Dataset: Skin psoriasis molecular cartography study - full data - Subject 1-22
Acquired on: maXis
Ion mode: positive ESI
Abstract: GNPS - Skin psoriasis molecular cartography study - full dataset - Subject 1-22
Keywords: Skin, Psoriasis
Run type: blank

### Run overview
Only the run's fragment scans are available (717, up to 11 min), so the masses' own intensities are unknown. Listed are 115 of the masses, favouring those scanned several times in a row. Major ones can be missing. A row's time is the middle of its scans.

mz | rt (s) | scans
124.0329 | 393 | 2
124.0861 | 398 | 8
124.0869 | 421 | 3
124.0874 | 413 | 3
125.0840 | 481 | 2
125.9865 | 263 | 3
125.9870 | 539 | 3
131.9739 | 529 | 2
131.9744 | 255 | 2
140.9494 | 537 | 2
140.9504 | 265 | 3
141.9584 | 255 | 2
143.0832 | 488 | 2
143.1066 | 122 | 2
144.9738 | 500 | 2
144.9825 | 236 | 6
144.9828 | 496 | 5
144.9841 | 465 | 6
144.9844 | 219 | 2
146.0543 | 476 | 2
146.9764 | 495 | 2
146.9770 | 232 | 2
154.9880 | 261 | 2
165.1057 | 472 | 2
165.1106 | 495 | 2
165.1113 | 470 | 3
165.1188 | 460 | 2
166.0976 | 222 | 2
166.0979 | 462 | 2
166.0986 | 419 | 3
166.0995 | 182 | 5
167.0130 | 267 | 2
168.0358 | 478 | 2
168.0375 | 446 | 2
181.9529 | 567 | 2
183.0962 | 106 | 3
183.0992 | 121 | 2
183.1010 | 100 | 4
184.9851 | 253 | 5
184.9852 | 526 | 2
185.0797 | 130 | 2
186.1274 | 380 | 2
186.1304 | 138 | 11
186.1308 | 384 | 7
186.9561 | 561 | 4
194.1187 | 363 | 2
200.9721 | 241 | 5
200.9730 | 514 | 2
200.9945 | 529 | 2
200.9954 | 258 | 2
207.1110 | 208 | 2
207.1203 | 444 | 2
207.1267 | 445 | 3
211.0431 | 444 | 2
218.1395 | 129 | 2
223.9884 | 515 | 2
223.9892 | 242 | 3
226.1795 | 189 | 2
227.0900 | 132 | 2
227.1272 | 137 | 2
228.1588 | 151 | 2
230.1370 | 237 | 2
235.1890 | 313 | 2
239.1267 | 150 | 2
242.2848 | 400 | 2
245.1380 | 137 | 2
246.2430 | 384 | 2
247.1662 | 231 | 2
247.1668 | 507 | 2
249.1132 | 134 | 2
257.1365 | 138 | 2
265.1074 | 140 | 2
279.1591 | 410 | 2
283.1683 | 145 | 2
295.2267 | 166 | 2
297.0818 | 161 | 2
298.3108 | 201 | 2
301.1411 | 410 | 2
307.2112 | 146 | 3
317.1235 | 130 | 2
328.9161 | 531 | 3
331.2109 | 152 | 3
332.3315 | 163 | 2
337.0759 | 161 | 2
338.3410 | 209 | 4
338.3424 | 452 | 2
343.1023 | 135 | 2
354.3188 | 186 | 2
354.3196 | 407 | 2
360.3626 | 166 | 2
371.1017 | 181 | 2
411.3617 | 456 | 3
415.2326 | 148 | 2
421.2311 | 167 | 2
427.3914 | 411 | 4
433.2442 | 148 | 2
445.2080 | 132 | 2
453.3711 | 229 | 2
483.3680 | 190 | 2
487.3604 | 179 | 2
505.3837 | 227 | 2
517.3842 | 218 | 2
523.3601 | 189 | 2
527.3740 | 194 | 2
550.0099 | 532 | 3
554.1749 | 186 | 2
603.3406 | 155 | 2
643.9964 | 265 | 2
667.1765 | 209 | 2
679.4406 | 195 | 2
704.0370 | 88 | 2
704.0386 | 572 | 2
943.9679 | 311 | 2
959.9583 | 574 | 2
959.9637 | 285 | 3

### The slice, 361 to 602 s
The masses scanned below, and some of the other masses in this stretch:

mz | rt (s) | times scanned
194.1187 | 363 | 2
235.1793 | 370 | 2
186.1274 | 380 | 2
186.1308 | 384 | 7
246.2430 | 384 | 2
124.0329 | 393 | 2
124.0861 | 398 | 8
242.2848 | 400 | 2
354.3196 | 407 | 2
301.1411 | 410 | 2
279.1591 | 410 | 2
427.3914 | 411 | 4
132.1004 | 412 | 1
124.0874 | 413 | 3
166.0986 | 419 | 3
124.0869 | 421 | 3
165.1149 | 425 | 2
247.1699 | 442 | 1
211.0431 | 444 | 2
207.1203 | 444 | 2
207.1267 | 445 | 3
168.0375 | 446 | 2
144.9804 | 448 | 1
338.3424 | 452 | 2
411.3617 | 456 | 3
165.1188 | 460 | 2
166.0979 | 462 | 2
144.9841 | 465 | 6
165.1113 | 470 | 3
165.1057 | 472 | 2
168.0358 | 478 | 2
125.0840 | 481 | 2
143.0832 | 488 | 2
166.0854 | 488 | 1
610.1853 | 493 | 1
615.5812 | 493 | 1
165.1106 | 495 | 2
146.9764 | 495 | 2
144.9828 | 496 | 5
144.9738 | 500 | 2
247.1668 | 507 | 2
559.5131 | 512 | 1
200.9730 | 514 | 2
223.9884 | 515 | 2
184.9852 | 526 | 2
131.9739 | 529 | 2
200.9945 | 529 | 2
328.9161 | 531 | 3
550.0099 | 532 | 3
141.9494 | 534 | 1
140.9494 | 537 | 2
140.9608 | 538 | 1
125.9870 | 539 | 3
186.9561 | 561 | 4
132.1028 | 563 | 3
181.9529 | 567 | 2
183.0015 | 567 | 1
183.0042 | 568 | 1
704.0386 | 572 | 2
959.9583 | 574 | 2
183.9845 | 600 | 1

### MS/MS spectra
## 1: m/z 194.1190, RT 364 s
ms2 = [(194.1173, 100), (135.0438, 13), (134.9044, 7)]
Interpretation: Tentative composition C11H16NO2+. A better scan would help confirm this. Estimated probability 0.81.
Fragment ions: 194.1173 C11H16NO2+ (precursor) | 135.0438 C8H7O2+ (loss of C3H9N)

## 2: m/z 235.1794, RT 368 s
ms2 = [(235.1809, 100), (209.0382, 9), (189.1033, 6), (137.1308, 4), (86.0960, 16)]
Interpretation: Tentative composition C14H23N2O+.

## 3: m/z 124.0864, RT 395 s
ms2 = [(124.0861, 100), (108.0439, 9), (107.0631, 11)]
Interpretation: The ion is C6H10N3+. A better scan would help confirm this.

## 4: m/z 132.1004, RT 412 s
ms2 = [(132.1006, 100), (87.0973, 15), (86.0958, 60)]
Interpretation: Likely formula C6H13NO2 ([M+H]+, ion C6H14NO2+). Estimated probability 0.94. Likely class: Carboxylic acids and derivatives.
Structure candidates for C6H13NO2 [M+H]+, most likely first: 0.29 Leucine, CC(C)CC(N)C(=O)O | 0.07 Isoleucine, CCC(C)C(N)C(=O)O | 0.64 none of these
Fragment ions: 132.1006 C6H14NO2+ (precursor) | 86.0958 C5H12N+ (loss of CH2O2)

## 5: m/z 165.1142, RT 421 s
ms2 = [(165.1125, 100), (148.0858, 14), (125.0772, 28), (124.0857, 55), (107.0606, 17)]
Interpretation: The ion is C8H13N4+. Estimated probability 0.91.
Fragment ions: 165.1125 C8H13N4+ (precursor) | 148.0858 C8H10N3+ (loss of NH3) | 124.0857 C6H10N3+ (loss of C2H3N) | 107.0606 C6H7N2+ (loss of C2H6N2)

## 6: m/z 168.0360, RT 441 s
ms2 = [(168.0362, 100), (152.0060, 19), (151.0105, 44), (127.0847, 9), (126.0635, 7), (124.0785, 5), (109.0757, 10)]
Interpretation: Losses from the precursor: NH3 to 151.0105.

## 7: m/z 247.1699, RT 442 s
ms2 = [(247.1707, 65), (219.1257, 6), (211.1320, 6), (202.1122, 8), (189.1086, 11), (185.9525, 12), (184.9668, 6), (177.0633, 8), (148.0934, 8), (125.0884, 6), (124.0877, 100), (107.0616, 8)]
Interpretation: Tentative composition C16H23O2+. Estimated probability 0.70.

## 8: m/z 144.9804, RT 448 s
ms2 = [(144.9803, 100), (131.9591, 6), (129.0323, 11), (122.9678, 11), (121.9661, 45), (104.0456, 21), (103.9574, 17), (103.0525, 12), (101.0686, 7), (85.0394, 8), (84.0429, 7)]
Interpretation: Likely inorganic or metal-containing ion. Estimated probability 0.80.

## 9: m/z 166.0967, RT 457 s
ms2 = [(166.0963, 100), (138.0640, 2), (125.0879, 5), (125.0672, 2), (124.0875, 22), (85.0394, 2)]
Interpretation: Likely formula C8H11N3O ([M+H]+, ion C8H12N3O+). Estimated probability 0.98. Likely class: Organonitrogen compounds.
Structure candidates for C8H11N3O [M+H]+, most likely first: 0.05 N-(4,6-dimethylpyrimidin-2-yl)acetamide, CC(=O)Nc1nc(C)cc(C)n1 | 0.05 N-(2,5-dimethylpyrimidin-4-yl)acetamide, CC(=O)Nc1nc(C)ncc1C (in silico) | 0.90 none of these
Fragment ions: 166.0963 C8H12N3O+ (precursor) | 124.0875 C6H10N3+ (loss of C2H2O) | 85.0394 C3H5N2O+ (loss of C5H7N)

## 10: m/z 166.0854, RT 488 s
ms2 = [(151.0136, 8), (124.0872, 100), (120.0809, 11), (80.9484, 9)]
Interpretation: Likely formula C9H11NO2 ([M+H]+, ion C9H12NO2+). Estimated probability 0.91.
Structure candidates for C9H11NO2 [M+H]+, most likely first: 0.11 Phenylalanine, NC(Cc1ccccc1)C(=O)O | 0.89 none of these
Fragment ions: 120.0809 C8H10N+ (loss of CH2O2)

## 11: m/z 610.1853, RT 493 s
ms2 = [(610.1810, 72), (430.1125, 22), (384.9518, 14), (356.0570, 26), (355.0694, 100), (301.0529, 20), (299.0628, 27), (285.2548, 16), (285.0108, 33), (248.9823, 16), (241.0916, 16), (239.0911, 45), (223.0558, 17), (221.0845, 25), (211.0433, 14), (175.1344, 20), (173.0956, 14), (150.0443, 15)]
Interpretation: Likely siloxane background ion. A better scan would help confirm this. Estimated probability 0.93.

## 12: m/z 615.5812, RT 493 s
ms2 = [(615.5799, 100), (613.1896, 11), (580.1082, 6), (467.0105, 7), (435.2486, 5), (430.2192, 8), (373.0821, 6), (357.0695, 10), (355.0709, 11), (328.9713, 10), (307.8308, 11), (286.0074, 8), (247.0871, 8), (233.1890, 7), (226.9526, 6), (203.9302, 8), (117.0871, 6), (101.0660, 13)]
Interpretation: The ion is C38H76N2NaO2+. This ion alone may not settle the call.

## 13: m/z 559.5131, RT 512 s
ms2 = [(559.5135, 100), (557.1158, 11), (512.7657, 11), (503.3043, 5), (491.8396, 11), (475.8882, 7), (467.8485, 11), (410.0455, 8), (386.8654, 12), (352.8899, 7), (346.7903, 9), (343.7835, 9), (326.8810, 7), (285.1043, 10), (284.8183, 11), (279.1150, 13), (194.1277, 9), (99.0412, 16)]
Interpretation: Tentative composition C34H68N2NaO2+. This ion alone may not settle the call.

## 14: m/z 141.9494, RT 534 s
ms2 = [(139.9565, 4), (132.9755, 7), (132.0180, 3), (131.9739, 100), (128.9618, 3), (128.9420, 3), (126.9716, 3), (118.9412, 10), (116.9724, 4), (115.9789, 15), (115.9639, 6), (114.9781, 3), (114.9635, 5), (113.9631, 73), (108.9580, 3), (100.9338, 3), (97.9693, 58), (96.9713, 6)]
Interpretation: Likely inorganic or metal-containing ion. Estimated probability 0.80.

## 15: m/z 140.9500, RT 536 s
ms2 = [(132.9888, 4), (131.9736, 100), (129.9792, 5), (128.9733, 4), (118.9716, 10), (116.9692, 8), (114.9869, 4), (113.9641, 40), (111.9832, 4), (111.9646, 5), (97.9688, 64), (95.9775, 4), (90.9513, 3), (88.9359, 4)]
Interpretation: Likely inorganic or metal-containing ion. Estimated probability 0.80.

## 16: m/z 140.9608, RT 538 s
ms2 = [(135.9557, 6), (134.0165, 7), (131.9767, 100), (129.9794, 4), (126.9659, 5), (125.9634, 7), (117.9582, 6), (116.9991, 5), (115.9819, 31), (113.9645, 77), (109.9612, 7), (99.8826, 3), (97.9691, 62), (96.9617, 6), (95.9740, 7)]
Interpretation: Likely inorganic or metal-containing ion. Estimated probability 0.80.

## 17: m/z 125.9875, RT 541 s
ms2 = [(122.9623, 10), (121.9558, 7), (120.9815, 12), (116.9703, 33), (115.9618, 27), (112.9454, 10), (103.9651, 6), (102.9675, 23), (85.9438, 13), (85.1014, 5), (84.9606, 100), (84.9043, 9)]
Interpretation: Likely inorganic or metal-containing ion. Estimated probability 0.80.

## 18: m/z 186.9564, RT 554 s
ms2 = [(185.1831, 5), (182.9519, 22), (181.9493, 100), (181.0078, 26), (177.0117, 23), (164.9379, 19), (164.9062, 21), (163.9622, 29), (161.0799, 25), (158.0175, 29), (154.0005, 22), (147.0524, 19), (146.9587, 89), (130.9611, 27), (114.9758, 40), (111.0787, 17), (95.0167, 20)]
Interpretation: Likely inorganic or metal-containing ion. A better scan would help confirm this. Estimated probability 0.74.

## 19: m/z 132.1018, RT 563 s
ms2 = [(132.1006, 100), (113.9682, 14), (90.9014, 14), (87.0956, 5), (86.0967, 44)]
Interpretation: Likely formula C6H13NO2 ([M+H]+, ion C6H14NO2+). Estimated probability 0.93. Likely class: Carboxylic acids and derivatives.
Structure candidates for C6H13NO2 [M+H]+, most likely first: 0.30 Leucine, CC(C)CC(N)C(=O)O | 0.03 Isoleucine, CCC(C)C(N)C(=O)O | 0.67 none of these
Fragment ions: 132.1006 C6H14NO2+ (precursor) | 86.0967 C5H12N+ (loss of CH2O2)

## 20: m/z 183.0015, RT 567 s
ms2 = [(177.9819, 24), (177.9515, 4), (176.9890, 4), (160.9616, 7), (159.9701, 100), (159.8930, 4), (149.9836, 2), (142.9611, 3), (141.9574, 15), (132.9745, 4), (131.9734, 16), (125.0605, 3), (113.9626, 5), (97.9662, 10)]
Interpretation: Likely inorganic or metal-containing ion. Estimated probability 0.80.

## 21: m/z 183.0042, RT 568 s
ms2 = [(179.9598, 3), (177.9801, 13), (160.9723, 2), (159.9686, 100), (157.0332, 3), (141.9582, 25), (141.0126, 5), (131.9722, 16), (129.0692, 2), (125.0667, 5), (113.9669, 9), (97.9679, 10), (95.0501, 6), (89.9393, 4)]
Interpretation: Likely inorganic or metal-containing ion. Estimated probability 0.80.

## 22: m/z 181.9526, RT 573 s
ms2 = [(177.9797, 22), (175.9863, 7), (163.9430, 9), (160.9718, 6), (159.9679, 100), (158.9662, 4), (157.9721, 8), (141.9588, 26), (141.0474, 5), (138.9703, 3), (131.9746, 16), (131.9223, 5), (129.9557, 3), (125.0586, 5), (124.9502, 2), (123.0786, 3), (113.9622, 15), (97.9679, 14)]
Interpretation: Likely inorganic or metal-containing ion. Estimated probability 0.80.

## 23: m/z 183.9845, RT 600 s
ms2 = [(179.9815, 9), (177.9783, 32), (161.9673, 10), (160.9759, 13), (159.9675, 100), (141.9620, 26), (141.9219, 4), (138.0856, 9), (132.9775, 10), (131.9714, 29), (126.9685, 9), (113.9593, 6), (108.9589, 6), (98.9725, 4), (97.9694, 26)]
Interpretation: Likely inorganic or metal-containing ion. Estimated probability 0.80.

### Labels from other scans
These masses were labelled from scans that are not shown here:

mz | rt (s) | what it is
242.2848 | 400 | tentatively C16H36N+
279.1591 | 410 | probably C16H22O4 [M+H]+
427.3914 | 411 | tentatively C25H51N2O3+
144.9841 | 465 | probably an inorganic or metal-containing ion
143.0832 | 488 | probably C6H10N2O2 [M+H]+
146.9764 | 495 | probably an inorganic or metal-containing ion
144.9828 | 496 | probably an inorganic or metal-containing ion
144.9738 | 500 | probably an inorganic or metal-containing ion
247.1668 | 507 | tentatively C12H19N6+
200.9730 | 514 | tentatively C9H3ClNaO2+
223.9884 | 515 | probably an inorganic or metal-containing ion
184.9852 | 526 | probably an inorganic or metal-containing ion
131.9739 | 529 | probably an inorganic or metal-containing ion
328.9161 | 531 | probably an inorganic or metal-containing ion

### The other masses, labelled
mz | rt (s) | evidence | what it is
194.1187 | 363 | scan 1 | tentatively C11H16NO2+
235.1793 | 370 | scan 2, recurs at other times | tentatively C14H23N2O+ (perhaps background, or a peak's tail)
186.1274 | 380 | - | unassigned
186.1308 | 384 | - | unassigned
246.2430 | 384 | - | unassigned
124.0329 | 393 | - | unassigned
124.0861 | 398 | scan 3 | probably C6H10N3+
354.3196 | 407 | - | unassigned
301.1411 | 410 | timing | probably [M+Na]+ of the molecule that gives 279.1591 (C16H22O4)
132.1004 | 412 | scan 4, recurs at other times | probably C6H13NO2 [M+H]+ (perhaps background, or a peak's tail)
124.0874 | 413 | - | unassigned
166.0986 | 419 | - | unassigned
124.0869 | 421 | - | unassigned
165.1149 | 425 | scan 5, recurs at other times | C8H13N4+ (perhaps background, or a peak's tail)
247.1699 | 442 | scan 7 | tentatively C16H23O2+
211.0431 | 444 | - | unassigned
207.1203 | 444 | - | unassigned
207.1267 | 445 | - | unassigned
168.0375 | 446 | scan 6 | unassigned
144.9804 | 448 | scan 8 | probably an inorganic or metal-containing ion
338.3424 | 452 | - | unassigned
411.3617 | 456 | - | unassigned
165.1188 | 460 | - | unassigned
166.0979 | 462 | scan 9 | probably C8H11N3O [M+H]+
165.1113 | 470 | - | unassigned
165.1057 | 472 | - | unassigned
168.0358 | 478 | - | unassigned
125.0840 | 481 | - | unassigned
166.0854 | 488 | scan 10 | probably C9H11NO2 [M+H]+
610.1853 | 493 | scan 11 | probably a siloxane background ion
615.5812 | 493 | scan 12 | probably C38H76N2NaO2+
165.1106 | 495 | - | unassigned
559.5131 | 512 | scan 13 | tentatively C34H68N2NaO2+
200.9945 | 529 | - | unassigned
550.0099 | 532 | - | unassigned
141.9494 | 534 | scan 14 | probably an inorganic or metal-containing ion
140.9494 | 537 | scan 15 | probably an inorganic or metal-containing ion
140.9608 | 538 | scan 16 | probably an inorganic or metal-containing ion
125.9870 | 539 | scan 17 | probably an inorganic or metal-containing ion
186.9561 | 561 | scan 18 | probably an inorganic or metal-containing ion
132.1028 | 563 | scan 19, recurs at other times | probably C6H13NO2 [M+H]+ (perhaps background, or a peak's tail)
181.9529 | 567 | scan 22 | probably an inorganic or metal-containing ion
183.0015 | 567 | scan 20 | probably an inorganic or metal-containing ion
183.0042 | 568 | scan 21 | probably an inorganic or metal-containing ion
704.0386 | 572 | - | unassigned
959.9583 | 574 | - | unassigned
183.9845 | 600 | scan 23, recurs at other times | probably an inorganic or metal-containing ion (perhaps background, or a peak's tail)

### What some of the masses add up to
- At 410 s, 2 masses probably come from one molecule, C16H22O4: 279.1591 [M+H]+ and 301.1411 [M+Na]+.